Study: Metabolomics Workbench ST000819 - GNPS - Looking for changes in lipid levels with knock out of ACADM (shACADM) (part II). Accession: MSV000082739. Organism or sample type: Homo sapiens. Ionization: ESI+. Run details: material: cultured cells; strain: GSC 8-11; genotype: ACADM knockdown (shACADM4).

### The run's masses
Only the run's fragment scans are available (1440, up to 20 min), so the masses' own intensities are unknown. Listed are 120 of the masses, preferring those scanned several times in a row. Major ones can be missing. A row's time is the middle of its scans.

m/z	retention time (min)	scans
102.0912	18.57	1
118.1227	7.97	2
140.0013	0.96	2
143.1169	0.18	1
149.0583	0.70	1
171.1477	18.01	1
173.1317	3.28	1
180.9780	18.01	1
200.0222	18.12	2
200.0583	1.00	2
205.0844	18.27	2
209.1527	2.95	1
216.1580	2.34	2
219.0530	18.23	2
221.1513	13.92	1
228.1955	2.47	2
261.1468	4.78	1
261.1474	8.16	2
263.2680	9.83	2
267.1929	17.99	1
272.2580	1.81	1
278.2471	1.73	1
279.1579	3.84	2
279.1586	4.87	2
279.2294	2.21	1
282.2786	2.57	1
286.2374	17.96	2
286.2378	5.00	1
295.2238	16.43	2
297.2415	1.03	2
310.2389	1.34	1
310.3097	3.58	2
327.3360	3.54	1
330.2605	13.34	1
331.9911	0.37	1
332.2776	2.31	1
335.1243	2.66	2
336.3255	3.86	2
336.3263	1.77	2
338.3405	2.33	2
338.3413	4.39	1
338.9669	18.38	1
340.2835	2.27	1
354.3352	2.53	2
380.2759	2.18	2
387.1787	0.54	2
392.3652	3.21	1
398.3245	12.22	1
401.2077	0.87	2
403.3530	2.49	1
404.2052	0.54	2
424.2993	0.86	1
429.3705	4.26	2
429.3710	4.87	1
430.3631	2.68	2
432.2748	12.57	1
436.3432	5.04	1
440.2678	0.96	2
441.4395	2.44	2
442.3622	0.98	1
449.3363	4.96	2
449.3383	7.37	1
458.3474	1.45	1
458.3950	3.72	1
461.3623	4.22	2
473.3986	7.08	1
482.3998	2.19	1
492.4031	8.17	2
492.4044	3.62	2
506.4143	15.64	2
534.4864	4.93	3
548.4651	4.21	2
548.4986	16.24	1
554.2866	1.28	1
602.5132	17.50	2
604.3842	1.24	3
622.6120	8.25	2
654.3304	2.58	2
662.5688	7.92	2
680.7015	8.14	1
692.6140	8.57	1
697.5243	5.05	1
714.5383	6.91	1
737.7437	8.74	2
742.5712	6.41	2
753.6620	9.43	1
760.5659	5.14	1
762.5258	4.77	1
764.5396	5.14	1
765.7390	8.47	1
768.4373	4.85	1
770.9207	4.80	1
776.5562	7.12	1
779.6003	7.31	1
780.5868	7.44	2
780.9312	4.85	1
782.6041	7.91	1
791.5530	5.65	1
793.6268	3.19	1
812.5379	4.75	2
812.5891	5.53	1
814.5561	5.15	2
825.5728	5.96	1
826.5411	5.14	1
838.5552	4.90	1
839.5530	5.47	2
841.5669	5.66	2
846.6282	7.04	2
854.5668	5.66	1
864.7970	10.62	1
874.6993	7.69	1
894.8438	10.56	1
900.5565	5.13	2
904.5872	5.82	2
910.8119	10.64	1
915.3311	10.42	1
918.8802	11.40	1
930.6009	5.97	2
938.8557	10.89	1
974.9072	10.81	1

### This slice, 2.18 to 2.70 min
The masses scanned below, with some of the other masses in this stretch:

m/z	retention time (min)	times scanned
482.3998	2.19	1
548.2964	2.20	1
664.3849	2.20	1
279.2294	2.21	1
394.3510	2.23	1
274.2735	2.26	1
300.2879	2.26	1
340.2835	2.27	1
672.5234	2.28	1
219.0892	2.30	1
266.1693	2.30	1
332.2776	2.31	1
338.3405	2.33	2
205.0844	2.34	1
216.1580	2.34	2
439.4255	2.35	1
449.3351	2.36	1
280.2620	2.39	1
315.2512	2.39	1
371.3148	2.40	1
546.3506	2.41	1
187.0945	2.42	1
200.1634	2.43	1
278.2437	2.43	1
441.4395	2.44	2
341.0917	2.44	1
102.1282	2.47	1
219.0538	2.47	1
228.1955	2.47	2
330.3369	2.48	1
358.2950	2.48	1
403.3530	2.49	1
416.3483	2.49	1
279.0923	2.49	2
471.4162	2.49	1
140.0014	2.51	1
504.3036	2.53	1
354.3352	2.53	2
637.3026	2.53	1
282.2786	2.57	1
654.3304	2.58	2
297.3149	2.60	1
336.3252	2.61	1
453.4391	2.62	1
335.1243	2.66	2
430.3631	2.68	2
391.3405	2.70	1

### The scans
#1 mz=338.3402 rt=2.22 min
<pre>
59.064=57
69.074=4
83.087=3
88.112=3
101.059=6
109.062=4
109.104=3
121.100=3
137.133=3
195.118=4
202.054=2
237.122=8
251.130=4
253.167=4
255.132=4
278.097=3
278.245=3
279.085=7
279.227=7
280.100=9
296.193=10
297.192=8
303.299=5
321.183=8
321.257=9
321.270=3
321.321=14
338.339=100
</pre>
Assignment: Fragments with one fitting formula: 137.133 C10H17+, 88.112 C5H14N+. Formula: undetermined. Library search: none.

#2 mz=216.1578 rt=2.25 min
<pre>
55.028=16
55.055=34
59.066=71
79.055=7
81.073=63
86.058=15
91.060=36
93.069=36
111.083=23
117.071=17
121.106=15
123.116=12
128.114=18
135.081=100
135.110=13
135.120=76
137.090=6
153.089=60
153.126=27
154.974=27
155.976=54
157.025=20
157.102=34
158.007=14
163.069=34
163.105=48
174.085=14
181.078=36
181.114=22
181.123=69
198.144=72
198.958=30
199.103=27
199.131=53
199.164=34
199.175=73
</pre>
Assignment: Losses from the precursor: NH3 to 199.131. Fragments with one fitting formula: 123.116 C9H15+, 55.055 C4H7+. Formula: undetermined. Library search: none.

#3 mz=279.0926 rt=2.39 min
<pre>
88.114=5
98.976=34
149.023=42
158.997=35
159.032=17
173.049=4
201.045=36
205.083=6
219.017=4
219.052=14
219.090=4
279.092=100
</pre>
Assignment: Ion formula C18H16OP+; adduct and structure open. Much of the strong signal is not assigned to this ion.

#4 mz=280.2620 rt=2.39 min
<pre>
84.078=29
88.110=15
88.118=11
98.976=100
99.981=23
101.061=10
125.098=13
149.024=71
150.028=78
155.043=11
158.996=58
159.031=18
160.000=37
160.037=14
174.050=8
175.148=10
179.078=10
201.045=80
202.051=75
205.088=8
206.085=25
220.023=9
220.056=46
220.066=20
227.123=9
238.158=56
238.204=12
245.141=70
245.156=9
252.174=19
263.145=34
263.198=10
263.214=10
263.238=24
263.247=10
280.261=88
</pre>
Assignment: Best ion formula, uncertain: C18H34NO+. This scan alone may not settle the call.

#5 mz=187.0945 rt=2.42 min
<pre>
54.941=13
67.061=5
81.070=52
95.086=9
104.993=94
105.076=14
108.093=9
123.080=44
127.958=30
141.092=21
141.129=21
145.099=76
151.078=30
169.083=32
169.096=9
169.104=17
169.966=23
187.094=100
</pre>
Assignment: Losses from the precursor: CH2O2 + H2O to 123.080. Fragments with one fitting formula: 81.070 C6H9+. Formula: undetermined. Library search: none.

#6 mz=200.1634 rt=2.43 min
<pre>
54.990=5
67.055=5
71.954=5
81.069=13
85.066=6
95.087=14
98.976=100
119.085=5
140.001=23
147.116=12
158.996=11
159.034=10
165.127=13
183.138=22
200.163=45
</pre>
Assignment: Best ion formula, uncertain: C11H22NO2+. The call may need more than this one scan. Much of the strong signal is not assigned to this ion.

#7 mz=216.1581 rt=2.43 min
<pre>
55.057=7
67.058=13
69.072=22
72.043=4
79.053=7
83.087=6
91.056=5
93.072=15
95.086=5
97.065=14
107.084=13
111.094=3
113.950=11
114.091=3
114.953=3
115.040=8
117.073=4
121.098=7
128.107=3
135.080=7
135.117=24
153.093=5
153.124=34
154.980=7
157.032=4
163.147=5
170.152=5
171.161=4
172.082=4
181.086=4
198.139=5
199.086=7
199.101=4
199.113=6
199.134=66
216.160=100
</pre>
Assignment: Ion formula C11H22NO3+; adduct and structure open. This scan alone may not settle the call.

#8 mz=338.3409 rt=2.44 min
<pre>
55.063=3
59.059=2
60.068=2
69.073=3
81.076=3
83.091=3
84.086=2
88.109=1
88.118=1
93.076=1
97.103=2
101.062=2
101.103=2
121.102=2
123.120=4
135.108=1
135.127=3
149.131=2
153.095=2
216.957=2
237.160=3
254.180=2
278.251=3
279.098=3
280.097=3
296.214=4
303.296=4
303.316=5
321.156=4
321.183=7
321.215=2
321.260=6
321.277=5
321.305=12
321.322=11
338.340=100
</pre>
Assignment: Best ion formula, uncertain: C22H44NO+. This scan alone may not settle the call.

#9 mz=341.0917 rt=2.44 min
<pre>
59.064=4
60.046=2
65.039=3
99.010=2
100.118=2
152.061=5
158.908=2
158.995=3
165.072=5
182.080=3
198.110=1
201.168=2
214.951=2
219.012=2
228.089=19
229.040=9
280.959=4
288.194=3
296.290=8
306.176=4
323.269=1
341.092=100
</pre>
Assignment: Best ion formula, uncertain: C19H18O4P+. This scan alone may not settle the call.

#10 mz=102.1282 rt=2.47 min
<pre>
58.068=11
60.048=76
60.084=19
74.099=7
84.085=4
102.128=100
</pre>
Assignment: Best ion formula, uncertain: C6H16N+.

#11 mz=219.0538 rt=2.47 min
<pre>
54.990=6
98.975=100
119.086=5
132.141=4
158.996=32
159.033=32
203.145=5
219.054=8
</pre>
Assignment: Reads as metal adduct ion.

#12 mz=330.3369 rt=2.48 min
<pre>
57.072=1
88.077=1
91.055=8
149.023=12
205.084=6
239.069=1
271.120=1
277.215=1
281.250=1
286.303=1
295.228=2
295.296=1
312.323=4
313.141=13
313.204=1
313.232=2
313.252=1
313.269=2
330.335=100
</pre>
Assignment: Best ion formula, uncertain: C20H44NO2+.

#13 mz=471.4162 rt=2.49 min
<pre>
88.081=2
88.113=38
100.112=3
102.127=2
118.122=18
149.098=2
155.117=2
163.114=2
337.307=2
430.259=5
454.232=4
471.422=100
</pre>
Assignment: Fragments with one fitting formula: 118.122 C6H16NO+, 102.127 C6H16N+, 100.112 C6H14N+. Formula: undetermined. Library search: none.

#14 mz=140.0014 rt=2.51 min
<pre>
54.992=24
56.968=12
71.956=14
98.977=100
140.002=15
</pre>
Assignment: Reads as inorganic or metal-containing ion.

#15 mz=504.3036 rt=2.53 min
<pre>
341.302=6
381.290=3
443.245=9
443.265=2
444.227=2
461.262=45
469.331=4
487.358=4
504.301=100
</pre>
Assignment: Formula: undetermined. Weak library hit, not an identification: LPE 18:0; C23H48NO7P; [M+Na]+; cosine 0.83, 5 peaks.

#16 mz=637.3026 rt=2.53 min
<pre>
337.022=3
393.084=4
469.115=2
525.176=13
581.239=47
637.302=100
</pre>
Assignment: Best ion formula, uncertain: C33H51O8P2+. This ion alone may not settle the call.
Assigned peaks:
- 637.302 = precursor
- 581.239 = C29H43O8P2+ loss of C4H8
- 525.176 = C25H35O8P2+ loss of C8H16
- 469.115 = C21H27O8P2+ loss of C12H24
- 393.084 = C15H23O8P2+
- 337.022 = C11H15O8P2+

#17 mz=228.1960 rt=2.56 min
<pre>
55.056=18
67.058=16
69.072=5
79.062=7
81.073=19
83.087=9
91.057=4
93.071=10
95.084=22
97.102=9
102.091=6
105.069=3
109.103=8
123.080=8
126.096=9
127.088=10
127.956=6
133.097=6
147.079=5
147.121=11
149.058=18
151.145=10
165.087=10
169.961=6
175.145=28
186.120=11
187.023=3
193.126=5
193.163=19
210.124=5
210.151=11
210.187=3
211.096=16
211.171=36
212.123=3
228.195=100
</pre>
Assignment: C13H26NO2+; most likely C13H25NO2 as [M+H]+. No structure assigned.

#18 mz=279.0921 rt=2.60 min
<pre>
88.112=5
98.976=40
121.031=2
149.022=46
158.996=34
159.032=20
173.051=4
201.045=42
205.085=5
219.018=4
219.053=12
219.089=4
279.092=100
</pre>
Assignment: Ion formula C18H16OP+; adduct and structure open.

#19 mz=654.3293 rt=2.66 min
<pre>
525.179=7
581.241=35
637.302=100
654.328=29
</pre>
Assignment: Tentatively CC(C)(C)c1ccc(OP2(=O)OCC3(CO2)COP(=O)(Oc2ccc(C(C)(C)C)cc2C(C)(C)C)OC3)c(C(C)(C)C)c1 (C33H50O8P2, [M+NH4]+).
Possible structures for C33H50O8P2 [M+NH4]+ (probability):
- CC(C)(C)c1ccc(OP2(=O)OCC3(CO2)COP(=O)(Oc2ccc(C(C)(C)C)cc2C(C)(C)C)OC3)c(C(C)(C)C)c1, p=0.63
- none of these, p=0.37
Assigned peaks:
- 654.328 = precursor
- 637.302 = C33H51O8P2+ loss of NH3
- 581.241 = C29H43O8P2+ loss of C4H11N
- 525.179 = C25H35O8P2+ loss of C8H19N

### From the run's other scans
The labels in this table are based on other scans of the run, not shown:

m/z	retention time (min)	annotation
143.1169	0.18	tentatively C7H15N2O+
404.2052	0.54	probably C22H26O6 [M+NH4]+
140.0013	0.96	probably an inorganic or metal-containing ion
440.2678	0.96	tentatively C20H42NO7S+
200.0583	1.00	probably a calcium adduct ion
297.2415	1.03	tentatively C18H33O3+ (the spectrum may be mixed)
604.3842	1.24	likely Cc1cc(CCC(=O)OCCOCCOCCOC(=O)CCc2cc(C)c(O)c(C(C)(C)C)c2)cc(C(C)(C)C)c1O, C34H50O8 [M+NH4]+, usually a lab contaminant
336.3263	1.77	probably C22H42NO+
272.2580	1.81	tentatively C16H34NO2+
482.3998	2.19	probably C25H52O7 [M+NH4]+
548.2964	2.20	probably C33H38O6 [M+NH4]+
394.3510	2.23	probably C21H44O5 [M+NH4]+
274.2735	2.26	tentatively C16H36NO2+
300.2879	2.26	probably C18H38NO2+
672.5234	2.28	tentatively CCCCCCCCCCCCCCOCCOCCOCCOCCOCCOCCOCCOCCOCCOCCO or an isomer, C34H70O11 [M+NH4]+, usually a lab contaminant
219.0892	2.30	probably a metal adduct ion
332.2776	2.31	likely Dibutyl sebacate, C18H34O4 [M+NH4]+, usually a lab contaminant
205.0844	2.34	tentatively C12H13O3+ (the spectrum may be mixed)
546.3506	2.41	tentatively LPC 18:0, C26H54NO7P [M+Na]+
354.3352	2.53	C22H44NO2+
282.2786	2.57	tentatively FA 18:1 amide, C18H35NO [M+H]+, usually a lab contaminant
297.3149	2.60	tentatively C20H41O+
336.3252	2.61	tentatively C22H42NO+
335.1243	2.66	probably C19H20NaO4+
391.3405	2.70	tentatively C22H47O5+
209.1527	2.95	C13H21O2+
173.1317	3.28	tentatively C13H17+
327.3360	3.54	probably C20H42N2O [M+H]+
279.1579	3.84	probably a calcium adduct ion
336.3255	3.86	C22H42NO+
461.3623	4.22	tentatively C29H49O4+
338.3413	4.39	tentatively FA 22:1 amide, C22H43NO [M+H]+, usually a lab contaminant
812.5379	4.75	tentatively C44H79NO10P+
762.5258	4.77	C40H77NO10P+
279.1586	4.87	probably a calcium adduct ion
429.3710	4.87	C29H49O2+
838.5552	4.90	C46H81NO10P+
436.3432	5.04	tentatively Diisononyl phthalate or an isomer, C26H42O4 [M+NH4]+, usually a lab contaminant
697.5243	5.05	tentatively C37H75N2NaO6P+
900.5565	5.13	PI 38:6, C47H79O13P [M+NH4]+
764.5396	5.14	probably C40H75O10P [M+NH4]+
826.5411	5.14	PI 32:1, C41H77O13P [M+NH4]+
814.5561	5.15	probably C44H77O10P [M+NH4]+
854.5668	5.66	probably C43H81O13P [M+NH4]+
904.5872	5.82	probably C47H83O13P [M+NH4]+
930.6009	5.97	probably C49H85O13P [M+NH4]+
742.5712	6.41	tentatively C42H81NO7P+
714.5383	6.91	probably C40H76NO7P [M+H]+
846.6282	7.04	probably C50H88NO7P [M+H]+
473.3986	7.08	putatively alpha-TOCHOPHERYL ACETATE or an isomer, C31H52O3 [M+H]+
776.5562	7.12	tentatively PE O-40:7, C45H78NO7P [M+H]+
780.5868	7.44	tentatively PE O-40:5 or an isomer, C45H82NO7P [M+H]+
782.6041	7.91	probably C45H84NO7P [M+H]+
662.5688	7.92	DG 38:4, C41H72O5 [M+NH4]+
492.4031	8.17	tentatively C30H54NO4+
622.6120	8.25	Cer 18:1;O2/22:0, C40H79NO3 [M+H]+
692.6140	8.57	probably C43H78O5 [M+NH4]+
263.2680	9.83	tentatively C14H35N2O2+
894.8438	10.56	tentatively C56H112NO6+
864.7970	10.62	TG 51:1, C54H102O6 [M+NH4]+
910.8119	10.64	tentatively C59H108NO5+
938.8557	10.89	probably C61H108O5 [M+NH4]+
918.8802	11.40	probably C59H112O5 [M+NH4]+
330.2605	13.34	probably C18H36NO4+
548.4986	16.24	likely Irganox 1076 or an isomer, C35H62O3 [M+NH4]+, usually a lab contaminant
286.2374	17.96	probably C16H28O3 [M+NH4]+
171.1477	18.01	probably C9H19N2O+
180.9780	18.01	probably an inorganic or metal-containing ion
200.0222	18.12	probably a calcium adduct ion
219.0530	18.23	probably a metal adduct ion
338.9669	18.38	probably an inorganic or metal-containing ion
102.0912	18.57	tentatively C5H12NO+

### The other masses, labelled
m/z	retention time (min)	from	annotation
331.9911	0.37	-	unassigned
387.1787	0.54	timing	probably [M+H]+ of the molecule that gives 404.2052 (C22H26O6)
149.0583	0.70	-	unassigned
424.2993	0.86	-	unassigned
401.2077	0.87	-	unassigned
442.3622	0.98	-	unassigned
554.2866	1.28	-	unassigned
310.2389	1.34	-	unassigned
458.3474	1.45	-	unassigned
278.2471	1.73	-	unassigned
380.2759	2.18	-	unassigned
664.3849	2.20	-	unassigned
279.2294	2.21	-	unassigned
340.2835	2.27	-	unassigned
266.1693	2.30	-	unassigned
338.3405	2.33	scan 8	tentatively C22H44NO+
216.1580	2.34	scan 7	probably C11H22NO3+
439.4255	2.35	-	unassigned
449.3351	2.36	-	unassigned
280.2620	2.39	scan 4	tentatively C18H34NO+
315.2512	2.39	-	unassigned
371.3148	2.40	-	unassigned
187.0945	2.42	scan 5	unassigned
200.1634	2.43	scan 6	tentatively C11H22NO2+ (the spectrum may be mixed)
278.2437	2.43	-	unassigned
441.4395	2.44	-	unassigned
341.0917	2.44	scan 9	tentatively C19H18O4P+
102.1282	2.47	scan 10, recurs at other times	tentatively C6H16N+ (perhaps background, or a peak's tail)
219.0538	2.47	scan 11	probably a metal adduct ion
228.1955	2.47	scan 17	probably C13H25NO2 [M+H]+
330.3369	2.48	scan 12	tentatively C20H44NO2+
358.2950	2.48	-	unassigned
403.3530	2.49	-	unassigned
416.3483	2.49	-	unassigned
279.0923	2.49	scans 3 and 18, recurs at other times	probably C18H16OP+ (the spectrum may be mixed) (perhaps background, or a peak's tail)
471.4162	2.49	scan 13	unassigned
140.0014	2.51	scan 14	probably an inorganic or metal-containing ion
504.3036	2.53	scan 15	unassigned
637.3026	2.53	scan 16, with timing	probably [M+H]+ of the molecule that gives 654.3304 (C33H50O8P2), usually a lab contaminant
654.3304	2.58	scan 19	tentatively CC(C)(C)c1ccc(OP2(=O)OCC3(CO2)COP(=O)(Oc2ccc(C(C)(C)C)cc2C(C)(C)C)OC3)c(C(C)(C)C)c1, C33H50O8P2 [M+NH4]+, usually a lab contaminant
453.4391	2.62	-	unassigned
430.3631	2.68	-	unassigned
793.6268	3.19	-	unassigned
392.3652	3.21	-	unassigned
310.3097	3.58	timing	probably [M+H-NH3]+ of the molecule that gives 327.3360 (C20H42N2O)
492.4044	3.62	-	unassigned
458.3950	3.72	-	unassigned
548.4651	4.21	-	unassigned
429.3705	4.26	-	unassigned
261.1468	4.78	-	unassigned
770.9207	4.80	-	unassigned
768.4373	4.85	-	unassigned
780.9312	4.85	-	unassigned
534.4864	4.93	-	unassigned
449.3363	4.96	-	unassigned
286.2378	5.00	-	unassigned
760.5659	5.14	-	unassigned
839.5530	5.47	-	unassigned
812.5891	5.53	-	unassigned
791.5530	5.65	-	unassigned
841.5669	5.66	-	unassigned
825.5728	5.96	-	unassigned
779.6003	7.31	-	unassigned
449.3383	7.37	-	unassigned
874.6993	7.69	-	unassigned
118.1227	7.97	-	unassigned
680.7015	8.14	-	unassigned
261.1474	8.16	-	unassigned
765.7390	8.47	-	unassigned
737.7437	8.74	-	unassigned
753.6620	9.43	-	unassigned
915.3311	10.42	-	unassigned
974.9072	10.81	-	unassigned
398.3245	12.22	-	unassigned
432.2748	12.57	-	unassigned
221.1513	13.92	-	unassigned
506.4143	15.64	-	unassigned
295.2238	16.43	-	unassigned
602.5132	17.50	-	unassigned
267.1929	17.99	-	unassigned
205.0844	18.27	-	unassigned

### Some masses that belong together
- At 0.54 min, 2 masses probably come from one molecule, C22H26O6: 404.2052 [M+NH4]+ and 387.1787 [M+H]+.
- At 2.58 min, 2 masses probably come from one molecule, tentatively CC(C)(C)c1ccc(OP2(=O)OCC3(CO2)COP(=O)(Oc2ccc(C(C)(C)C)cc2C(C)(C)C)OC3)c(C(C)(C)C)c1 (C33H50O8P2), usually a lab contaminant: 654.3304 [M+NH4]+ and 637.3026 [M+H]+.
- At 3.54 min, 2 masses probably come from one molecule, C20H42N2O: 327.3360 [M+H]+ and 310.3097 [M+H-NH3]+.